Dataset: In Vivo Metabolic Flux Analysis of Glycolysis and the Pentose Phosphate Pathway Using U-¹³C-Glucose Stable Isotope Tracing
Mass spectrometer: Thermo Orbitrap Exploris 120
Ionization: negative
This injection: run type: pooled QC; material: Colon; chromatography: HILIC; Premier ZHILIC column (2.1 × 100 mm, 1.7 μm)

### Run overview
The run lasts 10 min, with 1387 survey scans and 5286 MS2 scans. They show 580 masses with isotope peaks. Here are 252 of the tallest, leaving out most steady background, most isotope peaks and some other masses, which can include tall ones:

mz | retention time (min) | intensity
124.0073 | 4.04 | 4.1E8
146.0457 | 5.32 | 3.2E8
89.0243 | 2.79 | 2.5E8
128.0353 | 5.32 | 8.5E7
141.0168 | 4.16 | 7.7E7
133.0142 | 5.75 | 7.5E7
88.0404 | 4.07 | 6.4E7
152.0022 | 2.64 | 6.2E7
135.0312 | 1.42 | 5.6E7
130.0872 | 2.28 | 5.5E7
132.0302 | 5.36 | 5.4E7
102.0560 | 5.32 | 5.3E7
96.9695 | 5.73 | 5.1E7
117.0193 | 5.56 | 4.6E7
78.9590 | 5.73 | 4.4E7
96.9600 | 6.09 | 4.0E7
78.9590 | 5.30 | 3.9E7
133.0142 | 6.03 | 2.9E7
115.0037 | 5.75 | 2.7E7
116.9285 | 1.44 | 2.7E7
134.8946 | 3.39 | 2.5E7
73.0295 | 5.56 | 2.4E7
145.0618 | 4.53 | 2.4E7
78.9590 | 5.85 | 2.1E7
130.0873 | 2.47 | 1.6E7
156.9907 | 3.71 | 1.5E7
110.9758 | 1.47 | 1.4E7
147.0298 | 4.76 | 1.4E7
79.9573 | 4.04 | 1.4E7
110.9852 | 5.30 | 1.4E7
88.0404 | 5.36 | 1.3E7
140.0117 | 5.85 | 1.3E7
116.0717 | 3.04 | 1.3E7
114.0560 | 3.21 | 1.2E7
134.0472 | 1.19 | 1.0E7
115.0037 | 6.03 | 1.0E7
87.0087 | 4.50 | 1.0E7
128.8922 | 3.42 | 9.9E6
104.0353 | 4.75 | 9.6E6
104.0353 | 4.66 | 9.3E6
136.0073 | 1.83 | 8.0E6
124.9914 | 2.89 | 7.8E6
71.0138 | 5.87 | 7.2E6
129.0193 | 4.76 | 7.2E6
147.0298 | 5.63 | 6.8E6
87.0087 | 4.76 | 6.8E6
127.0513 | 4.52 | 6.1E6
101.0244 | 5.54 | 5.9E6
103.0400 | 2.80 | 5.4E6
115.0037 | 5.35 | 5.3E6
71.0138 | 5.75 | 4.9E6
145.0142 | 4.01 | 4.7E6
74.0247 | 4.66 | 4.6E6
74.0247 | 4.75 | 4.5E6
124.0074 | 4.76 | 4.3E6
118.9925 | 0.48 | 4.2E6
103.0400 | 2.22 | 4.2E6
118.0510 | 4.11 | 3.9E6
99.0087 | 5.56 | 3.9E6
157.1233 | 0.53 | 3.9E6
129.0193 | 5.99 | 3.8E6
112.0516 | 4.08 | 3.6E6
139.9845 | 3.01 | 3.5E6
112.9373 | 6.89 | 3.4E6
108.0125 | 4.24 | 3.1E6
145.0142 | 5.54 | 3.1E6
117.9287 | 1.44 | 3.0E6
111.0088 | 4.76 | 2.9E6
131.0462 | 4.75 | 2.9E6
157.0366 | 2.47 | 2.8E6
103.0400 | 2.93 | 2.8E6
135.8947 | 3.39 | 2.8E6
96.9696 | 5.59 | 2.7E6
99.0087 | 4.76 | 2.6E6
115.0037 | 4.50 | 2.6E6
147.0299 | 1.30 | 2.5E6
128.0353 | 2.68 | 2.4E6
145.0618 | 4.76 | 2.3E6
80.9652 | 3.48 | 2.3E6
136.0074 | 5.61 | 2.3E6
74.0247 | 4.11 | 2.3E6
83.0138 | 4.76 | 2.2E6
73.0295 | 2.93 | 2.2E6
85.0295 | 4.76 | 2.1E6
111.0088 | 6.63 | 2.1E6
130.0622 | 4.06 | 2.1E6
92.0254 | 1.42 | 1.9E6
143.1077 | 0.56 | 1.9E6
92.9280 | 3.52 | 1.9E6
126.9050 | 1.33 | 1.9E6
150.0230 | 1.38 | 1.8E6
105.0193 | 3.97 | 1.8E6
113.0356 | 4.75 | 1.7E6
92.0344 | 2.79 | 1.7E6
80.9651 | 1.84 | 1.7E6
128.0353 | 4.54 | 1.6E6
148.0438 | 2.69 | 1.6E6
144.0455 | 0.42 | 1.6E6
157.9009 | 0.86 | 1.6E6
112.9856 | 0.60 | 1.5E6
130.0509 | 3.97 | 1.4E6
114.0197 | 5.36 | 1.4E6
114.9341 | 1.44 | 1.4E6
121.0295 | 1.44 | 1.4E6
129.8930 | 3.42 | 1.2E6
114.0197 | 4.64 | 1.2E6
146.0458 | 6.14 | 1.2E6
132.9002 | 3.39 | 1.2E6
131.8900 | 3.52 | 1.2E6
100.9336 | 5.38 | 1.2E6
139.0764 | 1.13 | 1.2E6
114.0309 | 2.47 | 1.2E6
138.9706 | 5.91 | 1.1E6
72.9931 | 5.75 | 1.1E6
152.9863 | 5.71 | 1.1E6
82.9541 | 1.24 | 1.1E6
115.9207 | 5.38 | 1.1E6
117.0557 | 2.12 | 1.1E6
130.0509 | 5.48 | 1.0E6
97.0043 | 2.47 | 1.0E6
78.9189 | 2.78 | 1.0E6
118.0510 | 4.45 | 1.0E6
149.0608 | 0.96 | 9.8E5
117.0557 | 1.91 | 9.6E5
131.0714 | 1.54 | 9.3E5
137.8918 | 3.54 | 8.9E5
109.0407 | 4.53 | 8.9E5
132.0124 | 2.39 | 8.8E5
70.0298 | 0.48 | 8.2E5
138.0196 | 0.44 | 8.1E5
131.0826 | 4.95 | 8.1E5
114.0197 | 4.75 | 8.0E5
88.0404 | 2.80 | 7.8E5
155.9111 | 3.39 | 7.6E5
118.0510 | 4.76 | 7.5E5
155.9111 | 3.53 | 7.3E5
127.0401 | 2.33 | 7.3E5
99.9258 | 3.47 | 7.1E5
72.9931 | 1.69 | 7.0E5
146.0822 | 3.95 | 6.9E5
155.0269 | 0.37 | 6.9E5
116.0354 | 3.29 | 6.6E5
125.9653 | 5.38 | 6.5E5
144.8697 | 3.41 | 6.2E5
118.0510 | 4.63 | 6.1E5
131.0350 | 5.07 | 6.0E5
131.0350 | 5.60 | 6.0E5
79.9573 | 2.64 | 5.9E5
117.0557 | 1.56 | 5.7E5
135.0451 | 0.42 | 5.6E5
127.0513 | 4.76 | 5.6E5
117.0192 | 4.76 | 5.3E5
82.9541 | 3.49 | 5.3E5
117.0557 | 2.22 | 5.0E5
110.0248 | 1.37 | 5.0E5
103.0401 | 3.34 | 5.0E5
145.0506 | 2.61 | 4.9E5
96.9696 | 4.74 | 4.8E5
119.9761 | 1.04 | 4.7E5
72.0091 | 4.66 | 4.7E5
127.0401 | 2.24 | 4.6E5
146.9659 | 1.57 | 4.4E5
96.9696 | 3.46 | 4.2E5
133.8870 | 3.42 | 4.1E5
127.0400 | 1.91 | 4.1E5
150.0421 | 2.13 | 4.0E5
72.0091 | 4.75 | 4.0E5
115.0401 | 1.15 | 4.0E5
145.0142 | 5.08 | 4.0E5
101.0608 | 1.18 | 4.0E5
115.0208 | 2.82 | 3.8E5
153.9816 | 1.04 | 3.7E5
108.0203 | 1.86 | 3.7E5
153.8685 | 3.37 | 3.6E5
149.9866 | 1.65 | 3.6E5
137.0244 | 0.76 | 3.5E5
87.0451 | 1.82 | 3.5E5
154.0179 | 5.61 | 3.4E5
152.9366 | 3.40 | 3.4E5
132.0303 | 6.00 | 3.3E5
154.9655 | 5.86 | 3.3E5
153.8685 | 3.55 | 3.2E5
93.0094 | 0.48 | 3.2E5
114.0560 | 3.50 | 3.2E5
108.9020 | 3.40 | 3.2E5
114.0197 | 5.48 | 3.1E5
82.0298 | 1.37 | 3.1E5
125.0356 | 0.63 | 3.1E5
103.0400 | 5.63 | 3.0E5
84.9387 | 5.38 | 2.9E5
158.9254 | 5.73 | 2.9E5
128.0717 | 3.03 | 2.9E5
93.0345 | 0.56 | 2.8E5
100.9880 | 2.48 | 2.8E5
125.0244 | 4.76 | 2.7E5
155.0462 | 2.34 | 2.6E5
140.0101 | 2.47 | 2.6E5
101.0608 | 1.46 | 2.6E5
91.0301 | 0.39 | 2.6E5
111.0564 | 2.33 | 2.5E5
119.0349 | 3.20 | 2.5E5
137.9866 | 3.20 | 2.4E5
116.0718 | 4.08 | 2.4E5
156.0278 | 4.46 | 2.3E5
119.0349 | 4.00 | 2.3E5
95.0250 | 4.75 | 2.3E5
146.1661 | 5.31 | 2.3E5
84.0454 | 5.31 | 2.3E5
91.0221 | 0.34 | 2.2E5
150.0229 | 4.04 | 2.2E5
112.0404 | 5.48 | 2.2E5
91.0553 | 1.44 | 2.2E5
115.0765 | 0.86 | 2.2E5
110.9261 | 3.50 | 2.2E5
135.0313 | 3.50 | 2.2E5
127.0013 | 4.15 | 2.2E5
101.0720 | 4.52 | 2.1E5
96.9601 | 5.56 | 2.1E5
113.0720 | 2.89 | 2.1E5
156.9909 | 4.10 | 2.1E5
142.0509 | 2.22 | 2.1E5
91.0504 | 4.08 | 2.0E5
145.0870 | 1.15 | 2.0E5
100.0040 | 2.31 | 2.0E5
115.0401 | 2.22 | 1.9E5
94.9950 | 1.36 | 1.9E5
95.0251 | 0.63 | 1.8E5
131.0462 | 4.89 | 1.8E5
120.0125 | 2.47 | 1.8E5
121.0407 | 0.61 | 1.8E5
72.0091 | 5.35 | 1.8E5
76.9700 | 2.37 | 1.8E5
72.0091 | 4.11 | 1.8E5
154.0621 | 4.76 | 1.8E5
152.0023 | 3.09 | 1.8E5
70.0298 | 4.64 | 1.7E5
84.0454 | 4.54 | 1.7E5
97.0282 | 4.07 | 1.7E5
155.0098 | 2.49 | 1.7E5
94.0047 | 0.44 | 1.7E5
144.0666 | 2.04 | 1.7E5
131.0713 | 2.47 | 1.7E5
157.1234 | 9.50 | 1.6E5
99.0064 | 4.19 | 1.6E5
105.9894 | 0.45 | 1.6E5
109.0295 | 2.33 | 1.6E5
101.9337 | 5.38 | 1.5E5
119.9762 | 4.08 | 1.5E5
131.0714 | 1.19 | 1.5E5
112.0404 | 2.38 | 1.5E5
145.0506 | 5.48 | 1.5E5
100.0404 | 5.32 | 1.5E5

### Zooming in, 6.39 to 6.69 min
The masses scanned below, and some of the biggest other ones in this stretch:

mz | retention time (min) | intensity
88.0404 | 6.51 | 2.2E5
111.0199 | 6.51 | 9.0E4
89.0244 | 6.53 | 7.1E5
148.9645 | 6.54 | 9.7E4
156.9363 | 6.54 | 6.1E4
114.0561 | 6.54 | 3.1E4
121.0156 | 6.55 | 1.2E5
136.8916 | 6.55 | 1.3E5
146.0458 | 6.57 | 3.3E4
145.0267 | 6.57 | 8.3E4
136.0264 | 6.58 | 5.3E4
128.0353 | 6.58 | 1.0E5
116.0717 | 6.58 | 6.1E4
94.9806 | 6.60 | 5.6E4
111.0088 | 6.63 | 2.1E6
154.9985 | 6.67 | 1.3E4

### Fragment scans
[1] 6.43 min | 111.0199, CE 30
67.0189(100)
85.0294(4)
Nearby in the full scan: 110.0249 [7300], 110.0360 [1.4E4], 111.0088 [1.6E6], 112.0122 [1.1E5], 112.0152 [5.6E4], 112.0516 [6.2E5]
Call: C4H3N2O2-; most likely C4H4N2O2 as [M-H]-. No structure assigned. The spectrum may be mixed.

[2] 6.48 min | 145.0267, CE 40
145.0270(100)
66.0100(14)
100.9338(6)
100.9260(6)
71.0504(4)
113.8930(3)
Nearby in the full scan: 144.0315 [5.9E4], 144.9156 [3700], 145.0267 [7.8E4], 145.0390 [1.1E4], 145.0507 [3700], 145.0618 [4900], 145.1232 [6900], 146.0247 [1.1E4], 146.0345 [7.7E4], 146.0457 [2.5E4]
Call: Composition C5HN6-; not identified further. This scan alone may not settle the call.

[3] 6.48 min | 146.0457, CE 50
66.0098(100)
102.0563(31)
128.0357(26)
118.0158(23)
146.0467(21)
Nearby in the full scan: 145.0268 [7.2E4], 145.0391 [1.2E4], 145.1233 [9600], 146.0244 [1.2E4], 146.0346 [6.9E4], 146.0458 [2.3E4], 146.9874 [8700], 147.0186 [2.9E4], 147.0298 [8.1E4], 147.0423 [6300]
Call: Composition C5H8NO4-; not identified further. The spectrum may be mixed.

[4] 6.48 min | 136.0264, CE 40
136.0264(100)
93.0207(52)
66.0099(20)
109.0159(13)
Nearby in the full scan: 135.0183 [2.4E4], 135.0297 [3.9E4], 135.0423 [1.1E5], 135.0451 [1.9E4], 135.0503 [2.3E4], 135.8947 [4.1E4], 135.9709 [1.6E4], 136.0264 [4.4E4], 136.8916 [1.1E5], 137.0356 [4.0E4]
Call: Composition C4H2N5O-; not identified further. Estimated probability 1.00.

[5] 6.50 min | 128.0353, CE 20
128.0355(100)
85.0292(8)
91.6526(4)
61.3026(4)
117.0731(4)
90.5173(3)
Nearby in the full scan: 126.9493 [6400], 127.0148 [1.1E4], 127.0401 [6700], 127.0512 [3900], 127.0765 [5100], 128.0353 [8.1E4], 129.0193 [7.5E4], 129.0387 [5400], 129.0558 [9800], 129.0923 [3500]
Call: Composition C5H6NO3-; not identified further. This scan alone may not settle the call.

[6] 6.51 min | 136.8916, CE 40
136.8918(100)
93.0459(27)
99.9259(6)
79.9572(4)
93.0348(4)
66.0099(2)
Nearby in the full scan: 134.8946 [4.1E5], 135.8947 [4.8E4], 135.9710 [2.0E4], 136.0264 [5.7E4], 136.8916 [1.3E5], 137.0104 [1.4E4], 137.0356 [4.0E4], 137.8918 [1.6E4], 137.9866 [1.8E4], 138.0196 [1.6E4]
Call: No confident match or formula.

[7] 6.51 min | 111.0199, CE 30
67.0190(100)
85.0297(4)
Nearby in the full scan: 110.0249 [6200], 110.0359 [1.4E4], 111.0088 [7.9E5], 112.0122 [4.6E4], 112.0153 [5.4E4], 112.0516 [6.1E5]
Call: C4H3N2O2-; most likely C4H4N2O2 as [M-H]-. No structure assigned. The spectrum may be mixed.

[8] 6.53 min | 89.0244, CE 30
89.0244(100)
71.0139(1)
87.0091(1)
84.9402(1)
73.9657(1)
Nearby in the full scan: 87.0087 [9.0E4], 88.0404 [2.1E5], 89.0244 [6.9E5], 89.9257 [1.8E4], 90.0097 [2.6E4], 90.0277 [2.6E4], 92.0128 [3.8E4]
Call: C3H5O3-; most likely C3H6O3 as [M-H]-. No structure assigned.

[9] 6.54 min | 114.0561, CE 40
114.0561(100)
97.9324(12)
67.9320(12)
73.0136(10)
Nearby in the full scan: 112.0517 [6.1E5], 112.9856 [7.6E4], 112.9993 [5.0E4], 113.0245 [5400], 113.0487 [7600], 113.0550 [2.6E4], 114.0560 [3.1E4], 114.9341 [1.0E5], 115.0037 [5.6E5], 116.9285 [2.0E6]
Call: Best ion formula, uncertain: C5H8NO2-.

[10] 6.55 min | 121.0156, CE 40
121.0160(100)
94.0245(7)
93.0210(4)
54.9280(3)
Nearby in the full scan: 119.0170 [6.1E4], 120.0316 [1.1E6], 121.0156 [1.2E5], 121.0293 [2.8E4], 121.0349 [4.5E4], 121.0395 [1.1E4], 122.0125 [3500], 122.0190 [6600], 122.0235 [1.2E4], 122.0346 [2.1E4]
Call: Best ion formula, uncertain: C4HN4O-. This scan alone may not settle the call.

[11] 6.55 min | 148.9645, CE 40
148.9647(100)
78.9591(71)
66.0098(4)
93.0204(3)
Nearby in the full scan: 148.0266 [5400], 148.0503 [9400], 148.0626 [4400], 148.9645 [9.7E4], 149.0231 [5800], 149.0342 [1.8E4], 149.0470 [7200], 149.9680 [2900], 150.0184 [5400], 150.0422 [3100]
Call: C3H2O5P-; most likely C3H3O5P as [M-H]-. No structure assigned. Estimated probability 0.86.
Structure candidates, most likely first:
0.09 Phosphoenolpyruvate, C=C(OP(=O)(O)O)C(=O)O as [M-H-H2O]-
0.03 2-oxo-3-phosphopropanoic acid, O=C(O)C(=O)CP(=O)=O as [M-H]-
0.88 none of these
Assigned peaks:
148.9647 precursor
78.9591 O3P- (loss of C3H2O2)

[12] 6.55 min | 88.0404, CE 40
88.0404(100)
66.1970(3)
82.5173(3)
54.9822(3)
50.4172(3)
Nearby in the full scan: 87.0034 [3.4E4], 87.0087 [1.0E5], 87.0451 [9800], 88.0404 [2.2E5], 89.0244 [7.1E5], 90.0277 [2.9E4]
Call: Composition C3H6NO2-; not identified further. May be an in-source fragment.

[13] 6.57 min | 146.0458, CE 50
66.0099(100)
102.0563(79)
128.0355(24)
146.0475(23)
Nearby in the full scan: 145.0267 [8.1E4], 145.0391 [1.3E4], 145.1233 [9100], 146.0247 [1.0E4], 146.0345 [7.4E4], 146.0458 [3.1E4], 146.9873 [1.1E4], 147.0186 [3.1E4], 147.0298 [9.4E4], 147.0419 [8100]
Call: Composition C5H8NO4-; not identified further. Estimated probability 1.00. The spectrum may be mixed.
Assigned peaks:
146.0475 precursor
128.0355 C5H6NO3- (loss of H2O)
102.0563 C4H8NO2- (loss of CO2)

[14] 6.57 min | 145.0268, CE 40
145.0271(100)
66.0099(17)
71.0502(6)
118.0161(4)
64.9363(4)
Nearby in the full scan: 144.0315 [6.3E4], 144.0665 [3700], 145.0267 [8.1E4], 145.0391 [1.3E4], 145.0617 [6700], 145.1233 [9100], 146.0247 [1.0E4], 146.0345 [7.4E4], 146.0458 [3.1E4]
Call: C5HN6-; most likely C5H2N6 as [M-H]-. No structure assigned.

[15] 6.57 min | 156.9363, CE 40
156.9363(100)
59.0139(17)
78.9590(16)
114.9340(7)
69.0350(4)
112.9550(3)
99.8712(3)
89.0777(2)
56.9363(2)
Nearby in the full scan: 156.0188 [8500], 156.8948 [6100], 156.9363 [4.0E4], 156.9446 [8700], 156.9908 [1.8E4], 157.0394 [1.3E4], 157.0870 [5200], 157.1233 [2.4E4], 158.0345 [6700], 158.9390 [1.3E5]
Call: Unassigned. The spectrum may be mixed.

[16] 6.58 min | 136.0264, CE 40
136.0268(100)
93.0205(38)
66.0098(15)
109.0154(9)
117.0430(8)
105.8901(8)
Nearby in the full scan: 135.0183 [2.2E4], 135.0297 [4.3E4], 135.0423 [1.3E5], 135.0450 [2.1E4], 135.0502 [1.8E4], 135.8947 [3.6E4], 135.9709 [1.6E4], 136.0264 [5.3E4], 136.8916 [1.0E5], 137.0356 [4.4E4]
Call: Composition C4H2N5O-; not identified further. Estimated probability 1.00.

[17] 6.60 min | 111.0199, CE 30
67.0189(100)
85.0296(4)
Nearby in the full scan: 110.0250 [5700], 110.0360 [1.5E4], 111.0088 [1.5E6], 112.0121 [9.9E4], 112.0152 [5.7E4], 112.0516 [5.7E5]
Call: C4H3N2O2-; most likely C4H4N2O2 as [M-H]-. No structure assigned. The spectrum may be mixed.

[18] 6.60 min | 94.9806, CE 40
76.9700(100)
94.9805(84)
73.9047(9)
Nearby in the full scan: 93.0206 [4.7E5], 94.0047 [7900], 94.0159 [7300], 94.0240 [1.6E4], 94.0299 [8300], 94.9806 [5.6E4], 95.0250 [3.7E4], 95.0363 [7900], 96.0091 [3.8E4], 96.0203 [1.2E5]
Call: Best ion formula, uncertain: CH3O3S-. Estimated probability 0.65.
Structure candidates for CH4O3S [M-H]-, most likely first:
0.29 hydroxymethanesulfinic acid, O=S(O)CO
0.16 C=S(=O)(O)O
0.55 none of these
Assigned peaks:
94.9805 precursor
76.9700 CHO2S- (loss of H2O)

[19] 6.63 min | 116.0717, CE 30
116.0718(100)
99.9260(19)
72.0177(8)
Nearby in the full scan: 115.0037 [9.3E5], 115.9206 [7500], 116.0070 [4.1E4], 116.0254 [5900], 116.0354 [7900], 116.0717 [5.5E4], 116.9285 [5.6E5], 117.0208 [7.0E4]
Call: Composition C5H10NO2-; not identified further. This scan alone may not settle the call. The spectrum may be mixed.

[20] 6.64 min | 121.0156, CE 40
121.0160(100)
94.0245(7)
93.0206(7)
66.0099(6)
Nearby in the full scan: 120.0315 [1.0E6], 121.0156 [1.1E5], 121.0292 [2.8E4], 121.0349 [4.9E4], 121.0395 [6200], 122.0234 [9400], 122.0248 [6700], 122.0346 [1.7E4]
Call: Best ion formula, uncertain: C4HN4O-. Estimated probability 0.77.

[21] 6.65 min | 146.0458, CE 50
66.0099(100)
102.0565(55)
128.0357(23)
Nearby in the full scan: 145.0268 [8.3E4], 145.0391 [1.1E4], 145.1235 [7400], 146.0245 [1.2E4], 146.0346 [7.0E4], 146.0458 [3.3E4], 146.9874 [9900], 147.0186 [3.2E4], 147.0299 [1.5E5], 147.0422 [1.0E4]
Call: C5H8NO4-; most likely C5H9NO4 as [M-H]-. No structure assigned. The spectrum may be mixed.

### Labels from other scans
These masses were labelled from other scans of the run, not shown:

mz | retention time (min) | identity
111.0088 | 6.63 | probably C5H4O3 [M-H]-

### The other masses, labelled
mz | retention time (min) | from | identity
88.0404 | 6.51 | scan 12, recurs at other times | probably C3H6NO2- (perhaps background, or a peak's tail)
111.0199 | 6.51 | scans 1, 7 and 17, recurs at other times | probably C4H4N2O2 [M-H]- (the spectrum may be mixed) (perhaps background, or a peak's tail)
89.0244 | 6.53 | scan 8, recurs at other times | probably C3H6O3 [M-H]- (perhaps background, or a peak's tail)
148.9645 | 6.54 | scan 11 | probably C3H3O5P [M-H]-
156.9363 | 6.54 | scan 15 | unassigned
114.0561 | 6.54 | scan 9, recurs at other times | tentatively C5H8NO2- (perhaps background, or a peak's tail)
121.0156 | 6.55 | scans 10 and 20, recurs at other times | tentatively C4HN4O- (perhaps background, or a peak's tail)
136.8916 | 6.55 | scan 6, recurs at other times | unassigned (perhaps background, or a peak's tail)
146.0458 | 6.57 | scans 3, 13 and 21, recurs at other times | probably C5H9NO4 [M-H]- (the spectrum may be mixed) (perhaps background, or a peak's tail)
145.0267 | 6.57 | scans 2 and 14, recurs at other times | probably C5H2N6 [M-H]- (perhaps background, or a peak's tail)
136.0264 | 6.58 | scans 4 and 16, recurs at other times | C4H2N5O- (perhaps background, or a peak's tail)
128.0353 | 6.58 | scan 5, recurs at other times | probably C5H6NO3- (perhaps background, or a peak's tail)
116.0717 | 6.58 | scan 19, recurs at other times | probably C5H10NO2- (the spectrum may be mixed) (perhaps background, or a peak's tail)
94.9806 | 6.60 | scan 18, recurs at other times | tentatively CH3O3S- (perhaps background, or a peak's tail)
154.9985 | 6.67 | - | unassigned